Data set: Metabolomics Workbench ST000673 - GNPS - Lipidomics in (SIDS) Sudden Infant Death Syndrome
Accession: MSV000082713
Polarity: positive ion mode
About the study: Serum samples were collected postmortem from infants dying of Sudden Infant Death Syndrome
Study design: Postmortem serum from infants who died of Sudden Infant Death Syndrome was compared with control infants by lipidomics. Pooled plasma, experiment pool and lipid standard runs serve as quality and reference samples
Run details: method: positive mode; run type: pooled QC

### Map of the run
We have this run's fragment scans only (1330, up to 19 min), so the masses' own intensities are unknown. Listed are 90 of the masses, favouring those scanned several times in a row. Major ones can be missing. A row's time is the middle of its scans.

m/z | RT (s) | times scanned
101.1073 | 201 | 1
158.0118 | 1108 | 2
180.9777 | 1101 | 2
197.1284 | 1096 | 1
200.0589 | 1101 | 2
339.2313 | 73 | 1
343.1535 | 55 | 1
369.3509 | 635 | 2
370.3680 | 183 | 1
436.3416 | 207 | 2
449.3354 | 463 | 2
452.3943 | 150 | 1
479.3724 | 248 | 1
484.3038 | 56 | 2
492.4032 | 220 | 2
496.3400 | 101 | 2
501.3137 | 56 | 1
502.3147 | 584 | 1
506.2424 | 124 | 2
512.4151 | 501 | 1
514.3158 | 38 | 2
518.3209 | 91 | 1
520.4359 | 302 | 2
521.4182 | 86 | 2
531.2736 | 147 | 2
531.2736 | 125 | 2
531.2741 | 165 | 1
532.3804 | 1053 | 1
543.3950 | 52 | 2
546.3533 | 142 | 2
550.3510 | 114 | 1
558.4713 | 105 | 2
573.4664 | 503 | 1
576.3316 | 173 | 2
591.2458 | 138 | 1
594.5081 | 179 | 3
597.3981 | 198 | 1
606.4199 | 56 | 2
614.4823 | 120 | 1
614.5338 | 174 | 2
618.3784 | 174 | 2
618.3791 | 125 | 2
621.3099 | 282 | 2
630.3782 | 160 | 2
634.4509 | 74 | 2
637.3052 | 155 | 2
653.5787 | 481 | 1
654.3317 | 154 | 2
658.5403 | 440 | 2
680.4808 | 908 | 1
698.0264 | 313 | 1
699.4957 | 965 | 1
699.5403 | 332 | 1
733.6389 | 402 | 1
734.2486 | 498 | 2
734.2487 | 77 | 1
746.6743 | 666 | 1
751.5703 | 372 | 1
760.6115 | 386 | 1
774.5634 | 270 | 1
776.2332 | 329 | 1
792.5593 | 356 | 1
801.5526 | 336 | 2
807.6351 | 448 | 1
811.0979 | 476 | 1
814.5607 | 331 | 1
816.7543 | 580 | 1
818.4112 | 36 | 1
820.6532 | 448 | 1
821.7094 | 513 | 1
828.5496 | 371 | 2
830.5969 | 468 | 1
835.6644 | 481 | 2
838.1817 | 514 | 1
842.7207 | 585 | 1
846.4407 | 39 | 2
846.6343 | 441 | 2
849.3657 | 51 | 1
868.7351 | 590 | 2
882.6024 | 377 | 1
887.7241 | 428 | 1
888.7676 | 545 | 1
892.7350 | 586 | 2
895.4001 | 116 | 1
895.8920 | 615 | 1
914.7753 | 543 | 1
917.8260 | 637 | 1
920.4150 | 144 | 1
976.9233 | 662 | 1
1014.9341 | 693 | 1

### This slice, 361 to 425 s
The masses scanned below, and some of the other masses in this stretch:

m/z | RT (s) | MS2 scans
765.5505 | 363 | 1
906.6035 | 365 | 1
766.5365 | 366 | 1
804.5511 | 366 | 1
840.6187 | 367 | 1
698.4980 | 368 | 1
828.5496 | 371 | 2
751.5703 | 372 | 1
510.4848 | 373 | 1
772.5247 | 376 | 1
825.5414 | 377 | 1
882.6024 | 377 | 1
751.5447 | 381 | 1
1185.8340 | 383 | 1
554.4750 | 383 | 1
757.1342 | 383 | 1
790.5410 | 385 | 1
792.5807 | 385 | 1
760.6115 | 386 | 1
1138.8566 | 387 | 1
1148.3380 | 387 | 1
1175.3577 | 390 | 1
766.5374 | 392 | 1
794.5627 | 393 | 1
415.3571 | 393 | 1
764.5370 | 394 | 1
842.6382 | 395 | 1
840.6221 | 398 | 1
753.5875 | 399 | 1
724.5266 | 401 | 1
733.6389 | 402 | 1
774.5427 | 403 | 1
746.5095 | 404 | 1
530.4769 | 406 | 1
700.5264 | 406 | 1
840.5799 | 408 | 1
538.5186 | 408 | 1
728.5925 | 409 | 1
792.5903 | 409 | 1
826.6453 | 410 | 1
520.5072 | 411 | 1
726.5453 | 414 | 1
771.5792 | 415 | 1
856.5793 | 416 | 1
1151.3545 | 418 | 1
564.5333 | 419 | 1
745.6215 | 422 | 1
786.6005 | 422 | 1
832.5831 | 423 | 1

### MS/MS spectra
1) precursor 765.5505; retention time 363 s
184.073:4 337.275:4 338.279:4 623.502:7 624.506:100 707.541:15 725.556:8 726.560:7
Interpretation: Best ion formula, uncertain: C43H78N2O7P+.

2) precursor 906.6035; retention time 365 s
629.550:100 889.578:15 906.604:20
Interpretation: A weak lead: PI 38:3, C47H85O13P, [M+NH4]+.
Peak formulas, by exact mass: 629.550 C41H73O4+; 889.578 C47H86O13P+; 906.604 C47H89NO13P+ (precursor)

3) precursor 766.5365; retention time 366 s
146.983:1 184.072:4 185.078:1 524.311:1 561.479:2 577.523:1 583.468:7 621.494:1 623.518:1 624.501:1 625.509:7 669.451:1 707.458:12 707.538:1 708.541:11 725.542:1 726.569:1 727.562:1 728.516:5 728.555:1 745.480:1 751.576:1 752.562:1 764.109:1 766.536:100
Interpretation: Best ion formula, uncertain: C41H78NNaO8P+.
Peak formulas, by exact mass: 146.983 C2H5NaO4P+; 524.311 C26H48NNaO6P+; 623.518 C38H72O4P+; 669.451 C37H66O8P+; 707.458 C38H69NaO8P+; 707.538 C40H77NaO6P+; 728.516 C38H76NNaO8P+; 766.536 C41H78NNaO8P+ (precursor)

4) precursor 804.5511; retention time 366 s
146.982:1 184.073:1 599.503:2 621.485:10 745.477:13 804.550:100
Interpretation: Likely formula C44H80NO8P ([M+Na]+, ion C44H80NNaO8P+). Likely class: Glycerophospholipids.
Peak formulas, by exact mass: 146.982 C2H5NaO4P+; 745.477 C41H71NaO8P+; 804.550 C44H80NNaO8P+ (precursor)

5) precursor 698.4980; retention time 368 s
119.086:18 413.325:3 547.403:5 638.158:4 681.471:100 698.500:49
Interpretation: Best ion formula, uncertain: C42H68NO7+.
Ranked candidates for C42H64O7 [M+NH4]+: CCCCCCCCCCCCCCCCCC(=O)OCC(O)C1OC(c2ccc(C)c(C)c2)OC2COC(c3ccc(C)c(C)c3)OC21 0.14; none of these 0.86
Peak formulas, by exact mass: 119.086 C9H11+; 681.471 C42H65O7+; 698.500 C42H68NO7+ (precursor)

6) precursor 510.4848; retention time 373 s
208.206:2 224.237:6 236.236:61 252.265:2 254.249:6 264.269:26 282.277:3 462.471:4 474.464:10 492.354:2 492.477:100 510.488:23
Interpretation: A weak lead: Cer 32:1;O2, C32H63NO3, [M+H]+.
Peak formulas, by exact mass: 224.237 C15H30N+; 236.236 C16H30N+; 254.249 C16H32NO+; 264.269 C18H34N+; 492.477 C32H62NO2+; 510.488 C32H64NO3+ (precursor)

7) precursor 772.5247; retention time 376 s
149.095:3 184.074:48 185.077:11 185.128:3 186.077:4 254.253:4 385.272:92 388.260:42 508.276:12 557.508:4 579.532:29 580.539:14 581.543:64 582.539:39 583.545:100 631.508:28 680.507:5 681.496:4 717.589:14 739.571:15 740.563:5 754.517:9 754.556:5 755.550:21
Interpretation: Best ion formula, uncertain: C45H75NO7P+.
Peak formulas, by exact mass: 184.074 C5H15NO4P+; 388.260 C20H39NO4P+; 579.532 C37H71O4+; 583.545 C40H71O2+; 631.508 C43H67O3+; 754.517 C45H73NO6P+

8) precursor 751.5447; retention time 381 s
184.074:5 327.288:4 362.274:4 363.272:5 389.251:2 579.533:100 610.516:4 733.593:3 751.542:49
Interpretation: Best ion formula, uncertain: C40H80O10P+.
Peak formulas, by exact mass: 363.272 C19H39O6+; 579.533 C37H71O4+; 751.542 C40H80O10P+ (precursor)

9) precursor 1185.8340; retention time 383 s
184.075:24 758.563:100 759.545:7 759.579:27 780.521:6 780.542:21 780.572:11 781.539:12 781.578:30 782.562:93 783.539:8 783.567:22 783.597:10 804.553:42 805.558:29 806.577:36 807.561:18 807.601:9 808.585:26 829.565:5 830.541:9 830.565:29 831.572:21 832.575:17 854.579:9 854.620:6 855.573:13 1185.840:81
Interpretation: Best ion formula, uncertain: C62H110N11O11+. What was isolated is the M+1 isotope of that ion.

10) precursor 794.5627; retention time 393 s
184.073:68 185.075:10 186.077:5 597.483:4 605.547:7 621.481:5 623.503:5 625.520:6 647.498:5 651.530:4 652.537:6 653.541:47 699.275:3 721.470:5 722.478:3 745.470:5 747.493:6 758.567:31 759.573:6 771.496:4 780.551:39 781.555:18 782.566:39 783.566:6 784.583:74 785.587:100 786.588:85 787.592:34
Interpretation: Composition C45H81NO8P+; not identified further.

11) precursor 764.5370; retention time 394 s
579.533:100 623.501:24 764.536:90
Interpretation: No confident match or formula.

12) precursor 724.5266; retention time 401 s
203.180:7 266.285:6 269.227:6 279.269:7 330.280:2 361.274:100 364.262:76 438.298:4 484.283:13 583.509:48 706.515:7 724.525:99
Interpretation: A weak lead: PE O-36:5, C41H74NO7P, [M+H]+.
Peak formulas, by exact mass: 203.180 C15H23+; 266.285 C18H36N+; 269.227 C20H29+; 279.269 C19H35O+; 361.274 C23H37O3+; 484.283 C25H43NO6P+; 583.509 C39H67O3+; 706.515 C41H73NO6P+; 724.525 C41H75NO7P+ (precursor)

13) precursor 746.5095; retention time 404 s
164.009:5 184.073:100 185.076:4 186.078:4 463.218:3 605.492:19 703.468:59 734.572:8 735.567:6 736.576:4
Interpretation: Elutes with scan 12, and together they fit one molecule, C41H74NO7P, as [M+H]+ there and [M+Na]+ here. That would make the ion C41H74NNaO7P+.
Peak formulas, by exact mass: 164.009 C2H8NNaO4P+; 703.468 C39H69NaO7P+

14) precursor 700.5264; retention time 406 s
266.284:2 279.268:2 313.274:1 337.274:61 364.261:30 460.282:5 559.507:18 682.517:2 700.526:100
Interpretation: A weak lead: PE O-34:3, C39H74NO7P, [M+H]+.
Peak formulas, by exact mass: 337.274 C21H37O3+; 364.261 C18H39NO4P+; 460.282 C23H43NO6P+; 559.507 C37H67O3+; 700.526 C39H75NO7P+ (precursor)

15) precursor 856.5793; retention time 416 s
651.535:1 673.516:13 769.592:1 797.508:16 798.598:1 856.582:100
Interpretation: Likely formula C48H84NO8P ([M+Na]+, ion C48H84NNaO8P+). Likely class: Glycerophospholipids.
Peak formulas, by exact mass: 797.508 C45H75NaO8P+; 856.582 C48H84NNaO8P+ (precursor)

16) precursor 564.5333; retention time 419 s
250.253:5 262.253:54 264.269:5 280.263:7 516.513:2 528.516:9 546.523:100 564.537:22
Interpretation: A weak lead: Cer 36:2;O2, C36H69NO3, [M+H]+.
Peak formulas, by exact mass: 250.253 C17H32N+; 262.253 C18H32N+; 264.269 C18H34N+; 280.263 C18H34NO+; 528.516 C36H66NO+; 546.523 C36H68NO2+; 564.537 C36H70NO3+ (precursor)

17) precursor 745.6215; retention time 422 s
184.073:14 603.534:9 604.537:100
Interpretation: Composition C42H86N2O6P+; not identified further.

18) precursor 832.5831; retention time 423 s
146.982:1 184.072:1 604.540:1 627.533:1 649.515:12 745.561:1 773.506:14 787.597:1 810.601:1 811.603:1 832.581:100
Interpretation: Likely formula C46H84NO8P ([M+Na]+, ion C46H84NNaO8P+). Likely class: Glycerophospholipids.
Peak formulas, by exact mass: 773.506 C43H75NaO8P+; 832.581 C46H84NNaO8P+ (precursor)

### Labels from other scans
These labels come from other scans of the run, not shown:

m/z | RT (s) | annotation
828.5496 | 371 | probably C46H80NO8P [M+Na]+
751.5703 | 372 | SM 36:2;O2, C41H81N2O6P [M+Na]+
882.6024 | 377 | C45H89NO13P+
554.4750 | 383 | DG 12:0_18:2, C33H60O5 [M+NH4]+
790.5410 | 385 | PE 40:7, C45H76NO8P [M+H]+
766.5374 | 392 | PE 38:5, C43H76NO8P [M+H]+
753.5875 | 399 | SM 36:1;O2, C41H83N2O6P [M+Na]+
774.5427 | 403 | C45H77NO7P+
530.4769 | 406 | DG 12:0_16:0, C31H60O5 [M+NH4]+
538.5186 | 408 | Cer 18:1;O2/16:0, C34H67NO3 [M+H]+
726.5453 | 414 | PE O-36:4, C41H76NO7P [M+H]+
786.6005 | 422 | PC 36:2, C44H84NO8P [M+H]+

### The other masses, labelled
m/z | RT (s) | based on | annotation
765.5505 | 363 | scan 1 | tentatively C43H78N2O7P+
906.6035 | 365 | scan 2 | tentatively PI 38:3, C47H85O13P [M+NH4]+
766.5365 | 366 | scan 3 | tentatively C41H78NNaO8P+
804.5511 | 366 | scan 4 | probably C44H80NO8P [M+Na]+
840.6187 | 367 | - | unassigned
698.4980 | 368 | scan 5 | tentatively C42H68NO7+
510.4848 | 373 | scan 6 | tentatively Cer 32:1;O2, C32H63NO3 [M+H]+
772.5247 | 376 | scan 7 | tentatively C45H75NO7P+
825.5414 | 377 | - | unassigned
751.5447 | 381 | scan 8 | tentatively C40H80O10P+
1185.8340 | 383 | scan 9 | perhaps an isotope peak of C62H110N11O11+
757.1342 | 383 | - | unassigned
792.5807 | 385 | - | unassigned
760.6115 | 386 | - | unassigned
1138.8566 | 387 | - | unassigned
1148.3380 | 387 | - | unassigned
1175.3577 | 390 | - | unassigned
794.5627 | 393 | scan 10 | probably C45H81NO8P+
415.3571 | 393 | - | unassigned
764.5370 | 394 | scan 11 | unassigned
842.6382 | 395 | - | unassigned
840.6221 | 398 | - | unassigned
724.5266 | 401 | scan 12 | tentatively PE O-36:5, C41H74NO7P [M+H]+
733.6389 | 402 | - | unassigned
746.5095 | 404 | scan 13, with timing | probably [M+Na]+ of the molecule that gives 724.5266 (tentatively PE O-36:5)
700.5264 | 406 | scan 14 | tentatively PE O-34:3, C39H74NO7P [M+H]+
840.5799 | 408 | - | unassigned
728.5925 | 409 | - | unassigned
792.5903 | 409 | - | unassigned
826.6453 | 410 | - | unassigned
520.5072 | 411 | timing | probably [M+H-H2O]+ of the molecule that gives 538.5186 (Cer 18:1;O2/16:0)
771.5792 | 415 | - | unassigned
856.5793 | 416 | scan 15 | probably C48H84NO8P [M+Na]+
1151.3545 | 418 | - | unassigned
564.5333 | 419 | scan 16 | tentatively Cer 36:2;O2, C36H69NO3 [M+H]+
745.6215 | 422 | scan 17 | probably C42H86N2O6P+
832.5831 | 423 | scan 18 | probably C46H84NO8P [M+Na]+

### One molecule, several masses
- At 401 s, 2 masses probably come from one molecule, tentatively PE O-36:5 (C41H74NO7P): 724.5266 [M+H]+ and 746.5095 [M+Na]+.
- At 408 s, 2 masses probably come from one molecule, Cer 18:1;O2/16:0 (C34H67NO3): 538.5186 [M+H]+ and 520.5072 [M+H-H2O]+.